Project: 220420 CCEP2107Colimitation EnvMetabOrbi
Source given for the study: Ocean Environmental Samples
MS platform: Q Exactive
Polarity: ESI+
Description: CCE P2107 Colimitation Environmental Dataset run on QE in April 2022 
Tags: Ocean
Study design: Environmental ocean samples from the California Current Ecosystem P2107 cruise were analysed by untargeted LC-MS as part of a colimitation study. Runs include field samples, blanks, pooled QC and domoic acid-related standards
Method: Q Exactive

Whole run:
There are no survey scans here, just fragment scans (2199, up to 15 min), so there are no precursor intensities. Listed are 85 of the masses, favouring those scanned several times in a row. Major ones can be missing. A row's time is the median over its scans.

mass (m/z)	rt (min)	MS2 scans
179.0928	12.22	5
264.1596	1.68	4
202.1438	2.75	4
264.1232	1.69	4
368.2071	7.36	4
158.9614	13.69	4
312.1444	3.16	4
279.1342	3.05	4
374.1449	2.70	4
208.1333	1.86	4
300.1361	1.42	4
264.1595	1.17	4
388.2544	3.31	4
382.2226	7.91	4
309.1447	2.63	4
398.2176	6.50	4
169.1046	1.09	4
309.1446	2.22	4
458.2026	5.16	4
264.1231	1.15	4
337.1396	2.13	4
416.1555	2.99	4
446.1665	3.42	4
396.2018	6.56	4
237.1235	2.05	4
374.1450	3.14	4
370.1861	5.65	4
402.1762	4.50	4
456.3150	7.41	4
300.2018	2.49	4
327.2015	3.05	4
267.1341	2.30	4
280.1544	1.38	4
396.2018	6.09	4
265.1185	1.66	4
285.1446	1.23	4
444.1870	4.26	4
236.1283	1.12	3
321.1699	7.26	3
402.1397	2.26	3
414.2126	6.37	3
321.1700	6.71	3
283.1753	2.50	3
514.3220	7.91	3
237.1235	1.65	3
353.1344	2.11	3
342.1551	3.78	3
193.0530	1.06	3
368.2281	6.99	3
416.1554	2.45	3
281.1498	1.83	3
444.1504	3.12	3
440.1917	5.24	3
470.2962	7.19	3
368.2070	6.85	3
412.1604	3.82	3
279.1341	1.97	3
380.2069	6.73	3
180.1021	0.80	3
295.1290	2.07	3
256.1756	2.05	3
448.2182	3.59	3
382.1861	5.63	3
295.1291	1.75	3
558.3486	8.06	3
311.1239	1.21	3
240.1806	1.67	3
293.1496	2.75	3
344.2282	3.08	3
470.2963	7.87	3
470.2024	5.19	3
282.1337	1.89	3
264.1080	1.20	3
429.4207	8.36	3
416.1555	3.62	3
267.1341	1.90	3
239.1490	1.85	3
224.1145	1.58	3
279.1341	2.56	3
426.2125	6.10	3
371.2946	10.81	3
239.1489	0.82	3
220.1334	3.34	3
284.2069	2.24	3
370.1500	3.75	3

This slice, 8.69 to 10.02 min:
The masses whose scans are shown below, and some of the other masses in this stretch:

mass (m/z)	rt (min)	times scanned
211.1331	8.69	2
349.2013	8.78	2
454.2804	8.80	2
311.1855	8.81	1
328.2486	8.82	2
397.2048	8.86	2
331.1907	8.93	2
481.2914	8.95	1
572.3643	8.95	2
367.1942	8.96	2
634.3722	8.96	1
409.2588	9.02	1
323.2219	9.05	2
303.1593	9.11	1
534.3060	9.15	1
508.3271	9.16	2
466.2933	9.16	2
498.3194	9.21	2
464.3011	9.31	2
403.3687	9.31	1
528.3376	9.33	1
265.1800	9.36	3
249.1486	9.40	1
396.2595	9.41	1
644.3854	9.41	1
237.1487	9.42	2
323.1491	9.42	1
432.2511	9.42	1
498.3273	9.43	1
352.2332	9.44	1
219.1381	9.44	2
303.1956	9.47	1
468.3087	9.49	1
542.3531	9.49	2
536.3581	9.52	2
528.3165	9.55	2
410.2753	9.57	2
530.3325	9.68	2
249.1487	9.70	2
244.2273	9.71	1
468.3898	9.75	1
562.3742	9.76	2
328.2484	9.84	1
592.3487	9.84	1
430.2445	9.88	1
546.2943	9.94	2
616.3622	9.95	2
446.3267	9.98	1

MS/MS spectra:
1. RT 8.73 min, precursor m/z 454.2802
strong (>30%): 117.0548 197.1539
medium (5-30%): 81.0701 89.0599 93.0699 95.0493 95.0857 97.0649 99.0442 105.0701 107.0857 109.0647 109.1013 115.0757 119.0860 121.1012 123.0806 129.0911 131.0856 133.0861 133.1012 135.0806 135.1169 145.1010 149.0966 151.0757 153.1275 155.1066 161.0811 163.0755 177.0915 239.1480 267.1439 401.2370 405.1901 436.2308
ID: Best ion formula, uncertain: C24H40NO7+. (p = 0.72).
Fragment ions: 81.0701 = C6H9+; 93.0699 = C7H9+; 95.0493 = C6H7O+; 95.0857 = C7H11+; 97.0649 = C6H9O+; 99.0442 = C5H7O2+; 105.0701 = C8H9+; 107.0857 = C8H11+; 109.0647 = C7H9O+; 109.1013 = C8H13+; 115.0757 = C6H11O2+; 117.0548 = C5H9O3+; 119.0860 = C9H11+; 121.1012 = C9H13+; 123.0806 = C8H11O+; 129.0911 = C7H13O2+; 131.0856 = C10H11+; 133.1012 = C10H13+; 135.0806 = C9H11O+; 135.1169 = C10H15+; 145.1010 = C11H13+; 149.0966 = C10H13O+; 151.0757 = C9H11O2+; 153.1275 = C10H17O+; 155.1066 = C9H15O2+; 161.0811 = C7H13O4+; 163.0755 = C10H11O2+; 177.0915 = C11H13O2+; 197.1539 = C12H21O2+; 267.1439 = C11H23O7+

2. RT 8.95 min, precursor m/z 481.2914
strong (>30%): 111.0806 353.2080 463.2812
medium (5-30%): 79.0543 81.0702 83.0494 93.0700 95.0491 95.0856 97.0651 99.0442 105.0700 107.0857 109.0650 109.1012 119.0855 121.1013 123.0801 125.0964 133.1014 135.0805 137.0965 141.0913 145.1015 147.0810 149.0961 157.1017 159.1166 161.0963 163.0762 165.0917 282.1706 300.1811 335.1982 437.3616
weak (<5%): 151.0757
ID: Best ion formula, uncertain: C25H41N2O7+. (p = 0.64).
Fragment ions: 79.0543 = C6H7+; 81.0702 = C6H9+; 83.0494 = C5H7O+; 93.0700 = C7H9+; 95.0491 = C6H7O+; 95.0856 = C7H11+; 97.0651 = C6H9O+; 99.0442 = C5H7O2+; 105.0700 = C8H9+; 107.0857 = C8H11+; 109.0650 = C7H9O+; 109.1012 = C8H13+; 111.0806 = C7H11O+; 119.0855 = C9H11+; 121.1013 = C9H13+; 123.0801 = C8H11O+; 125.0964 = C8H13O+; 133.1014 = C10H13+; 135.0805 = C9H11O+; 137.0965 = C9H13O+; 141.0913 = C8H13O2+; 145.1015 = C11H13+; 147.0810 = C10H11O+; 149.0961 = C10H13O+; 151.0757 = C9H11O2+; 157.1017 = C12H13+; 159.1166 = C12H15+; 161.0963 = C11H13O+; 163.0762 = C10H11O2+; 165.0917 = C10H13O2+; 282.1706 = C15H24NO4+; 300.1811 = C15H26NO5+; 353.2080 = C18H29N2O5+; 463.2812 = C25H39N2O6+ (H2O lost)

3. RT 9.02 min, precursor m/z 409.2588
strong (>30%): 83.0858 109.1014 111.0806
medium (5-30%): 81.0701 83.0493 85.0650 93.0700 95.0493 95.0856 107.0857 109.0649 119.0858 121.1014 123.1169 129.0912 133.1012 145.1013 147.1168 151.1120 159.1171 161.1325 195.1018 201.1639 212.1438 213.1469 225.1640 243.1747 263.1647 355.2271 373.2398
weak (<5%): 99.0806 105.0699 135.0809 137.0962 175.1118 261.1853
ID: Ion C23H37O6+, likely [M+H]+ of C23H36O6; structure open. (p = 0.85).
Fragment ions: 81.0701 = C6H9+; 83.0493 = C5H7O+; 83.0858 = C6H11+; 85.0650 = C5H9O+; 93.0700 = C7H9+; 95.0493 = C6H7O+; 95.0856 = C7H11+; 99.0806 = C6H11O+; 105.0699 = C8H9+; 107.0857 = C8H11+; 109.0649 = C7H9O+; 109.1014 = C8H13+; 111.0806 = C7H11O+; 119.0858 = C9H11+; 121.1014 = C9H13+; 123.1169 = C9H15+; 129.0912 = C7H13O2+; 133.1012 = C10H13+; 135.0809 = C9H11O+; 137.0962 = C9H13O+; 145.1013 = C11H13+; 147.1168 = C11H15+; 151.1120 = C10H15O+; 159.1171 = C12H15+; 161.1325 = C12H17+; 175.1118 = C12H15O+; 195.1018 = C11H15O3+; 201.1639 = C15H21+; 243.1747 = C17H23O+; 261.1853 = C17H25O2+; 263.1647 = C16H23O3+; 355.2271 = C23H31O3+ (3 H2O lost)

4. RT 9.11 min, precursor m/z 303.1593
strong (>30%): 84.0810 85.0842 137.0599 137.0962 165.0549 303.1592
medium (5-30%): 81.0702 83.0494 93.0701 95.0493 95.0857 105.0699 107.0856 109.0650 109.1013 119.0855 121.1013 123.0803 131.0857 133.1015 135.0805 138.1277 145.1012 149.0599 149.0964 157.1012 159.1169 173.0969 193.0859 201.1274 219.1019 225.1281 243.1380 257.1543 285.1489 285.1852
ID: Neutral losses: H2O to 285.1489, CH2O2 to 257.1543, C2H4O2 to 243.1380, C6H10O4 to 157.1012. Low-mass fragments fit 159.1169 C12H15+, 157.1012 C12H13+, 149.0964 C10H13O+, 145.1012 C11H13+, 138.1277 C9H16N+, 137.0962 C9H13O+, 137.0599 C8H9O2+, 135.0805 C9H11O+, 133.1015 C10H13+, 131.0857 C10H11+, 123.0803 C8H11O+, 121.1013 C9H13+, 119.0855 C9H11+, 109.1013 C8H13+, 109.0650 C7H9O+, 107.0856 C8H11+, 105.0699 C8H9+, 95.0857 C7H11+, 95.0493 C6H7O+, 93.0701 C7H9+, 84.0810 C5H10N+, 83.0494 C5H7O+, 81.0702 C6H9+.

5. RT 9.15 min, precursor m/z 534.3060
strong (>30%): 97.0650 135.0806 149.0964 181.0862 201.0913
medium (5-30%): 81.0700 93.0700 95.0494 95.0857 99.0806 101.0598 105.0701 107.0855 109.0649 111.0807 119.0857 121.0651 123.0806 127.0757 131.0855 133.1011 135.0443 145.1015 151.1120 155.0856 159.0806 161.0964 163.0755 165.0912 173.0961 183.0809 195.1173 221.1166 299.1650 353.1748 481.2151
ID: Ion C29H44NO8+, likely [M+NH4]+ of C29H40O8; structure open. (p = 0.85).
Fragment ions: 81.0700 = C6H9+; 93.0700 = C7H9+; 95.0494 = C6H7O+; 95.0857 = C7H11+; 97.0650 = C6H9O+; 99.0806 = C6H11O+; 101.0598 = C5H9O2+; 105.0701 = C8H9+; 107.0855 = C8H11+; 109.0649 = C7H9O+; 111.0807 = C7H11O+; 119.0857 = C9H11+; 121.0651 = C8H9O+; 123.0806 = C8H11O+; 127.0757 = C7H11O2+; 131.0855 = C10H11+; 133.1011 = C10H13+; 135.0443 = C8H7O2+; 135.0806 = C9H11O+; 145.1015 = C11H13+; 149.0964 = C10H13O+; 151.1120 = C10H15O+; 155.0856 = C12H11+; 159.0806 = C11H11O+; 161.0964 = C11H13O+; 163.0755 = C10H11O2+; 165.0912 = C10H13O2+; 173.0961 = C12H13O+; 181.0862 = C10H13O3+; 183.0809 = C13H11O+; 195.1173 = C15H15+; 201.0913 = C13H13O2+; 221.1166 = C13H17O3+; 299.1650 = C19H23O3+

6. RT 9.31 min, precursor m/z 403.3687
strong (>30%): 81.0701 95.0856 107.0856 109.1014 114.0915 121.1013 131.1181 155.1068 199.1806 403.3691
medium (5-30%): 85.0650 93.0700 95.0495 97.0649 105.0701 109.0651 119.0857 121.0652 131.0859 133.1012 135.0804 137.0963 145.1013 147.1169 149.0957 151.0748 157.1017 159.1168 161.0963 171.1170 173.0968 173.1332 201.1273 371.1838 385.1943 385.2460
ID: Best ion formula, uncertain: C26H47N2O+. (p = 0.85).
Fragment ions: 81.0701 = C6H9+; 85.0650 = C5H9O+; 93.0700 = C7H9+; 95.0495 = C6H7O+; 95.0856 = C7H11+; 97.0649 = C6H9O+; 105.0701 = C8H9+; 107.0856 = C8H11+; 109.0651 = C7H9O+; 109.1014 = C8H13+; 114.0915 = C6H12NO+; 119.0857 = C9H11+; 121.0652 = C8H9O+; 121.1013 = C9H13+; 131.0859 = C10H11+; 131.1181 = C6H15N2O+; 133.1012 = C10H13+; 135.0804 = C9H11O+; 137.0963 = C9H13O+; 145.1013 = C11H13+; 147.1169 = C11H15+; 149.0957 = C10H13O+; 157.1017 = C12H13+; 159.1168 = C12H15+; 161.0963 = C11H13O+; 171.1170 = C13H15+; 173.0968 = C12H13O+; 173.1332 = C13H17+; 199.1806 = C11H23N2O+; 201.1273 = C14H17O+; 403.3691 = C26H47N2O+ (precursor)
Chance of each structure for C26H46N2O [M+H]+: Cyclovirobuxine D, CNC(C)C1C(O)CC2(C)C3CCC4C(C)(C)C(NC)CCC45CC35CCC12C, p=23%; none of these, p=77%

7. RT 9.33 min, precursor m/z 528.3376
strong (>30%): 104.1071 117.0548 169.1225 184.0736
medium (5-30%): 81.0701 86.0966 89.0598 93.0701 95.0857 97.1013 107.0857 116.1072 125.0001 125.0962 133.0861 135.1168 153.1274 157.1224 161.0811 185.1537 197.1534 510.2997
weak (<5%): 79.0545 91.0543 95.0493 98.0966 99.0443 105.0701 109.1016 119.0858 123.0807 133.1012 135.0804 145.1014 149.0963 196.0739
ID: Low-mass fragments fit 169.1225 C10H17O2+, 161.0811 C7H13O4+, 157.1224 C9H17O2+, 153.1274 C10H17O+, 135.1168 C10H15+, 133.0861 C6H13O3+, 125.0962 C8H13O+, 117.0548 C5H9O3+, 116.1072 C6H14NO+, 107.0857 C8H11+, 104.1071 C5H14NO+, 97.1013 C7H13+, 95.0857 C7H11+, 93.0701 C7H9+, 89.0598 C4H9O2+, 86.0966 C5H12N+, 81.0701 C6H9+.

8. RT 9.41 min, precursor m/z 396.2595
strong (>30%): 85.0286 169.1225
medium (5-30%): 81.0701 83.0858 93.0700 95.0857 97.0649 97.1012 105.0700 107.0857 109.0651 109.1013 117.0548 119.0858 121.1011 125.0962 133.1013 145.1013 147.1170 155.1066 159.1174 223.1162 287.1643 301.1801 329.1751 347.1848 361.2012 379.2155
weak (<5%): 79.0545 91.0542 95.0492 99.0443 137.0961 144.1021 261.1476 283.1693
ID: Ion C18H38NO8+, likely [M+NH4]+ of C18H34O8; structure open. (p = 0.93).
Fragment ions: 79.0545 = C6H7+; 81.0701 = C6H9+; 83.0858 = C6H11+; 85.0286 = C4H5O2+; 91.0542 = C7H7+; 93.0700 = C7H9+; 95.0492 = C6H7O+; 95.0857 = C7H11+; 97.0649 = C6H9O+; 97.1012 = C7H13+; 99.0443 = C5H7O2+; 105.0700 = C8H9+; 107.0857 = C8H11+; 109.0651 = C7H9O+; 109.1013 = C8H13+; 117.0548 = C5H9O3+; 119.0858 = C9H11+; 121.1011 = C9H13+; 125.0962 = C8H13O+; 133.1013 = C10H13+; 137.0961 = C9H13O+; 145.1013 = C11H13+; 147.1170 = C11H15+; 155.1066 = C9H15O2+; 159.1174 = C12H15+; 169.1225 = C10H17O2+

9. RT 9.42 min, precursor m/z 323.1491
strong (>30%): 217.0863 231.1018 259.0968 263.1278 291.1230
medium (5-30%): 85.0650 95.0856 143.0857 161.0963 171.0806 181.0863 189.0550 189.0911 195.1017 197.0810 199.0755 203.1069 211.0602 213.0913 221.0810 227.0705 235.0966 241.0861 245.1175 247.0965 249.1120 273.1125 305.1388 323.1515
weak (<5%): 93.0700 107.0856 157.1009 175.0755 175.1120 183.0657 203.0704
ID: [M+H]+ of C17H22O6; a weak lead is COC(=O)CCC(C)=CCC1=C(C)C(=O)C(OC)=C(OC)C1=O or something close to it. (p = 0.51).
Fragment ions: 85.0650 = C5H9O+; 93.0700 = C7H9+; 95.0856 = C7H11+; 107.0856 = C8H11+; 143.0857 = C11H11+; 157.1009 = C12H13+; 161.0963 = C11H13O+; 171.0806 = C12H11O+; 175.0755 = C11H11O2+; 175.1120 = C12H15O+; 181.0863 = C10H13O3+; 183.0657 = C9H11O4+; 189.0550 = C11H9O3+; 189.0911 = C12H13O2+; 195.1017 = C11H15O3+; 197.0810 = C10H13O4+; 203.0704 = C12H11O3+; 203.1069 = C13H15O2+; 211.0602 = C10H11O5+; 213.0913 = C14H13O2+; 217.0863 = C13H13O3+; 221.0810 = C12H13O4+; 227.0705 = C14H11O3+; 231.1018 = C14H15O3+ (C3H8O3 lost); 235.0966 = C13H15O4+ (C4H8O2 lost); 241.0861 = C15H13O3+; 245.1175 = C15H17O3+ (C2H6O3 lost); 247.0965 = C14H15O4+ (C3H8O2 lost); 249.1120 = C14H17O4+ (C3H6O2 lost); 259.0968 = C15H15O4+; 263.1278 = C15H19O4+ (C2H4O2 lost); 273.1125 = C16H17O4+; 291.1230 = C16H19O5+ (CH4O lost); 305.1388 = C17H21O5+ (H2O lost); 323.1515 = C17H23O6+ (precursor)
Chance of each structure for C17H22O6 [M+H]+: COC(=O)CCC(C)=CCC1=C(C)C(=O)C(OC)=C(OC)C1=O, p=35%; COC(=O)C1CCC(C2=C(C)C(=O)C(OC)=C(OC)C2=O)CC1, p=3%; none of these, p=62%

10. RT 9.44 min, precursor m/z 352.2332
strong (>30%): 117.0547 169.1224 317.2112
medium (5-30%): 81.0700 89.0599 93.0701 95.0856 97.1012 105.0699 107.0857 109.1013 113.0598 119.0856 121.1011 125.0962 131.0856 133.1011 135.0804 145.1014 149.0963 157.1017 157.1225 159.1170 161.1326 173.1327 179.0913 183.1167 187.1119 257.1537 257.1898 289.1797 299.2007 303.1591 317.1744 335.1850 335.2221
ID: Ion C16H34NO7+, likely [M+NH4]+ of C16H30O7; structure open. (p = 0.96).
Fragment ions: 81.0700 = C6H9+; 89.0599 = C4H9O2+; 93.0701 = C7H9+; 95.0856 = C7H11+; 97.1012 = C7H13+; 105.0699 = C8H9+; 107.0857 = C8H11+; 109.1013 = C8H13+; 113.0598 = C6H9O2+; 117.0547 = C5H9O3+; 119.0856 = C9H11+; 121.1011 = C9H13+; 125.0962 = C8H13O+; 131.0856 = C10H11+; 133.1011 = C10H13+; 135.0804 = C9H11O+; 145.1014 = C11H13+; 149.0963 = C10H13O+; 157.1017 = C12H13+; 157.1225 = C9H17O2+; 159.1170 = C12H15+; 161.1326 = C12H17+; 169.1224 = C10H17O2+; 173.1327 = C13H17+; 179.0913 = C7H15O5+; 183.1167 = C14H15+; 187.1119 = C13H15O+

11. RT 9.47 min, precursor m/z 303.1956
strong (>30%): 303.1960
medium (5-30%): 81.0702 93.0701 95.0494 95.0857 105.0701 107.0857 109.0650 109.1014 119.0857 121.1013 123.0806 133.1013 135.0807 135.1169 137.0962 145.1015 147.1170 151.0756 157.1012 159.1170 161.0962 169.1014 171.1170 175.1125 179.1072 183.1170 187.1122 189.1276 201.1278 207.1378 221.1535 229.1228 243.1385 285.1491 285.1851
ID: Composition C19H27O3+; not identified further. (p = 1.00).
Fragment ions: 81.0702 = C6H9+; 93.0701 = C7H9+; 95.0494 = C6H7O+; 95.0857 = C7H11+; 105.0701 = C8H9+; 107.0857 = C8H11+; 109.0650 = C7H9O+; 109.1014 = C8H13+; 119.0857 = C9H11+; 121.1013 = C9H13+; 123.0806 = C8H11O+; 133.1013 = C10H13+; 135.0807 = C9H11O+; 135.1169 = C10H15+; 137.0962 = C9H13O+; 145.1015 = C11H13+; 147.1170 = C11H15+; 151.0756 = C9H11O2+; 157.1012 = C12H13+; 159.1170 = C12H15+; 161.0962 = C11H13O+; 169.1014 = C13H13+; 171.1170 = C13H15+; 175.1125 = C12H15O+; 179.1072 = C11H15O2+; 183.1170 = C14H15+; 187.1122 = C13H15O+; 189.1276 = C13H17O+; 201.1278 = C14H17O+; 207.1378 = C13H19O2+ (C6H8O lost); 221.1535 = C14H21O2+ (C5H6O lost); 229.1228 = C15H17O2+ (C4H10O lost); 243.1385 = C16H19O2+ (C3H8O lost); 285.1851 = C19H25O2+ (H2O lost); 303.1960 = C19H27O3+ (precursor)

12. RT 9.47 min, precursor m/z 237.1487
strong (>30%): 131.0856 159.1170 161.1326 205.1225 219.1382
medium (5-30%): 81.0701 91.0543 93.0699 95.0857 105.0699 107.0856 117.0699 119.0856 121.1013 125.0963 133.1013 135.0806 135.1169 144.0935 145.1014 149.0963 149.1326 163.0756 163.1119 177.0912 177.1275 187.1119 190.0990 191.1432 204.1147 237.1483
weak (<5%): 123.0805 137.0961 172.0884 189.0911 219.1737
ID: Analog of Methyl jasmonate (CCC=CCC1C(=O)CCC1CC(=O)OC); mass difference +12.0000, +C. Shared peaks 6, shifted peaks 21. So [M+H]+ of C14H20O3. The formula is firmer than the structure.
Fragment ions: 81.0701 = C6H9+; 91.0543 = C7H7+; 93.0699 = C7H9+; 95.0857 = C7H11+; 105.0699 = C8H9+; 107.0856 = C8H11+; 117.0699 = C9H9+; 119.0856 = C9H11+; 121.1013 = C9H13+; 123.0805 = C8H11O+; 131.0856 = C10H11+; 133.1013 = C10H13+; 135.0806 = C9H11O+; 135.1169 = C10H15+; 145.1014 = C11H13+ (C3H8O3 lost); 149.0963 = C10H13O+ (C4H8O2 lost); 149.1326 = C11H17+ (C3H4O3 lost); 159.1170 = C12H15+ (C2H6O3 lost); 161.1326 = C12H17+ (C2H4O3 lost); 163.0756 = C10H11O2+ (C4H10O lost); 163.1119 = C11H15O+ (C3H6O2 lost); 177.0912 = C11H13O2+ (C3H8O lost); 177.1275 = C12H17O+ (C2H4O2 lost); 187.1119 = C13H15O+; 205.1225 = C13H17O2+ (CH4O lost); 219.1382 = C14H19O2+ (H2O lost); 237.1483 = C14H21O3+ (precursor)

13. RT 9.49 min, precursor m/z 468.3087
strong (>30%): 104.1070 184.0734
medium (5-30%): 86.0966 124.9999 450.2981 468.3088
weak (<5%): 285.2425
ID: LPC 14:0, C22H46NO7P, [M+H]+; lysophosphatidylcholine by its class-specific fragments.
Fragment ions: 86.0966 = C5H12N+; 104.1070 = C5H14NO+; 124.9999 = C2H6O4P+; 184.0734 = C5H15NO4P+; 450.2981 = C22H45NO6P+ (H2O lost); 468.3088 = C22H47NO7P+ (precursor)

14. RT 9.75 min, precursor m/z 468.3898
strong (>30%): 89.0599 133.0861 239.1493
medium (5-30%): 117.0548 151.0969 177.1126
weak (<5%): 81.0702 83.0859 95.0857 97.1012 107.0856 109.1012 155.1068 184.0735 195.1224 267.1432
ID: Ion C24H54NO7+, likely [M+NH4]+ of C24H50O7; structure open. (p = 0.86).
Fragment ions: 117.0548 = C5H9O3+; 151.0969 = C6H15O4+; 195.1224 = C8H19O5+; 239.1493 = C10H23O6+
Chance of each structure for C24H50O7 [M+NH4]+: OCCCCCCCCCCCCCCOCCOCCOCCOCCOCCO (in silico), p=8%; CCCCCCCCCCCCC(O)COCCOCCOCCOCCOCCO, p=6%; Hexaethylene glycol monododecyl ether, CCCCCCCCCCCCOCCOCCOCCOCCOCCOCCO, p=4%; none of these, p=82%

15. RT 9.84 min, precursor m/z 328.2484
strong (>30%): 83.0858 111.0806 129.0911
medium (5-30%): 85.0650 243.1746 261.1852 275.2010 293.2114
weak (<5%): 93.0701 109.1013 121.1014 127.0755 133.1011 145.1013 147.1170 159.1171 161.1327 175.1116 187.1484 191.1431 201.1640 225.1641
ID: Ion C18H34NO4+, likely [M+NH4]+ of C18H30O4; structure open. (p = 0.86).
Fragment ions: 83.0858 = C6H11+; 85.0650 = C5H9O+; 93.0701 = C7H9+; 111.0806 = C7H11O+; 129.0911 = C7H13O2+; 159.1171 = C12H15+; 225.1641 = C17H21+; 243.1746 = C17H23O+; 261.1852 = C17H25O2+; 275.2010 = C18H27O2+ (2 H2O + NH3 lost); 293.2114 = C18H29O3+ (H2O + NH3 lost)

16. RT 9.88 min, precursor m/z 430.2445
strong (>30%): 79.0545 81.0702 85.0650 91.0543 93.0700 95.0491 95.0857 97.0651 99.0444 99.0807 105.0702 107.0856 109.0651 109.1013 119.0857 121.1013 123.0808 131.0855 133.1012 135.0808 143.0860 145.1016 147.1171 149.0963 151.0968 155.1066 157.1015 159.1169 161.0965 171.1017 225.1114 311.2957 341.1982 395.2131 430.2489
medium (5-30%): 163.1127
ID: Best ion formula, uncertain: C21H36NO8+. (p = 0.72).
Fragment ions: 79.0545 = C6H7+; 81.0702 = C6H9+; 85.0650 = C5H9O+; 91.0543 = C7H7+; 93.0700 = C7H9+; 95.0491 = C6H7O+; 95.0857 = C7H11+; 97.0651 = C6H9O+; 99.0444 = C5H7O2+; 99.0807 = C6H11O+; 105.0702 = C8H9+; 107.0856 = C8H11+; 109.0651 = C7H9O+; 109.1013 = C8H13+; 119.0857 = C9H11+; 121.1013 = C9H13+; 123.0808 = C8H11O+; 131.0855 = C10H11+; 133.1012 = C10H13+; 135.0808 = C9H11O+; 143.0860 = C11H11+; 145.1016 = C11H13+; 147.1171 = C11H15+; 149.0963 = C10H13O+; 151.0968 = C6H15O4+; 155.1066 = C9H15O2+; 157.1015 = C12H13+; 159.1169 = C12H15+; 161.0965 = C11H13O+; 163.1127 = C11H15O+; 171.1017 = C9H15O3+; 225.1114 = C12H17O4+; 341.1982 = C21H27NO3+•; 430.2489 = C21H36NO8+ (precursor)

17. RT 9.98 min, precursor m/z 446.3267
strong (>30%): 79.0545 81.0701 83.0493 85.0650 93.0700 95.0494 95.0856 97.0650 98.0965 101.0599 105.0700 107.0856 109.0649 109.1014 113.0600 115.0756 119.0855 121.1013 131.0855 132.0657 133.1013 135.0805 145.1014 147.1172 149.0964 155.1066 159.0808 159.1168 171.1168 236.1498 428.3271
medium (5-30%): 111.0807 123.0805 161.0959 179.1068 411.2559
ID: Low-mass fragments fit 171.1168 C13H15+, 161.0959 C11H13O+, 159.1168 C12H15+, 155.1066 C9H15O2+, 149.0964 C10H13O+, 147.1172 C11H15+, 145.1014 C11H13+, 135.0805 C9H11O+, 133.1013 C10H13+, 132.0657 C5H10NO3+, 131.0855 C10H11+, 123.0805 C8H11O+, 121.1013 C9H13+, 119.0855 C9H11+, 115.0756 C6H11O2+, 113.0600 C6H9O2+, 111.0807 C7H11O+, 109.1014 C8H13+, 109.0649 C7H9O+, 107.0856 C8H11+, 105.0700 C8H9+, 101.0599 C5H9O2+, 98.0965 C6H12N+, 97.0650 C6H9O+, 95.0856 C7H11+, 95.0494 C6H7O+, 93.0700 C7H9+, 85.0650 C5H9O+, 83.0493 C5H7O+, 81.0701 C6H9+, 79.0545 C6H7+.

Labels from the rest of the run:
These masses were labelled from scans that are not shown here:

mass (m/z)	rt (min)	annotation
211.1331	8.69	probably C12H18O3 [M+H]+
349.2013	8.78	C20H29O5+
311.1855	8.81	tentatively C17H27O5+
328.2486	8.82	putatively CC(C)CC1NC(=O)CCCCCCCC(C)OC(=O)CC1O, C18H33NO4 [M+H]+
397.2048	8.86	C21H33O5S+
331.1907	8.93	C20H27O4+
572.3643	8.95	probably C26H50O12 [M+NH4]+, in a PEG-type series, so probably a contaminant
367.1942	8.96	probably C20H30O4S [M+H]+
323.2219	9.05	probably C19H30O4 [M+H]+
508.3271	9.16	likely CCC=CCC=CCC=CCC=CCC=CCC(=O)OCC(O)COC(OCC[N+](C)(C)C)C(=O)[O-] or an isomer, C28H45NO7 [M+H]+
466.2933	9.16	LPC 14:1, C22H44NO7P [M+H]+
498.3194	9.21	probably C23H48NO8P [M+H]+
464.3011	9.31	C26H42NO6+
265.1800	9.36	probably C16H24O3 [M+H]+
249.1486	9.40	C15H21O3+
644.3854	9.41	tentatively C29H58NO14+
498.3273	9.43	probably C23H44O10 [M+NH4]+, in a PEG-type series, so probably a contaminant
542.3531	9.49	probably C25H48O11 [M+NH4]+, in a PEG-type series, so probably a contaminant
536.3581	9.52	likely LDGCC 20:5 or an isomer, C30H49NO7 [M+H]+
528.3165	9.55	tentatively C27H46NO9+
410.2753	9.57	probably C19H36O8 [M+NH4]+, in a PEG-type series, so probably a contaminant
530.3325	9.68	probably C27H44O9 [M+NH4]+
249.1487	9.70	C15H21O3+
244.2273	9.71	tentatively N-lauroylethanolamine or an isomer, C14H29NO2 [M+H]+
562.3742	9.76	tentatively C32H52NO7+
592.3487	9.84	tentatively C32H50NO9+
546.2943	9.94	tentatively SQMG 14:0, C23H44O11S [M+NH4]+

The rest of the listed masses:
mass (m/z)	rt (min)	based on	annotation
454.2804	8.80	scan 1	tentatively C24H40NO7+
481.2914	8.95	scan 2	tentatively C25H41N2O7+
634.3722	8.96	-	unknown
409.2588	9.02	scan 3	probably C23H36O6 [M+H]+
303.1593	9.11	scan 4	unknown
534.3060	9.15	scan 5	probably C29H40O8 [M+NH4]+
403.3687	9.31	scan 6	tentatively C26H47N2O+
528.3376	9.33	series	probably a PEG-type polymer or detergent, one of a series with steps of C2H4O
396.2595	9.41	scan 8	probably C18H34O8 [M+NH4]+, in a PEG-type series, so probably a contaminant
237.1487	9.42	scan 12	probably C14H20O3 [M+H]+
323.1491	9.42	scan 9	tentatively COC(=O)CCC(C)=CCC1=C(C)C(=O)C(OC)=C(OC)C1=O or an isomer, C17H22O6 [M+H]+
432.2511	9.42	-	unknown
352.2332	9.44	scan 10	probably C16H30O7 [M+NH4]+, in a PEG-type series, so probably a contaminant
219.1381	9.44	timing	probably [M+H-H2O]+ of the molecule that gives 237.1487 (C14H20O3)
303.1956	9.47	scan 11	C19H27O3+
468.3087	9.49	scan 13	LPC 14:0, C22H46NO7P [M+H]+
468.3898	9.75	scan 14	probably C24H50O7 [M+NH4]+
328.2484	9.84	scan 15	probably C18H30O4 [M+NH4]+
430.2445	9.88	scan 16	tentatively C21H36NO8+
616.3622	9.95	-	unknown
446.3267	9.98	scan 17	unknown

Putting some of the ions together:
- At 9.42 min, 2 masses probably come from one molecule, C14H20O3: 237.1487 [M+H]+ and 219.1381 [M+H-H2O]+.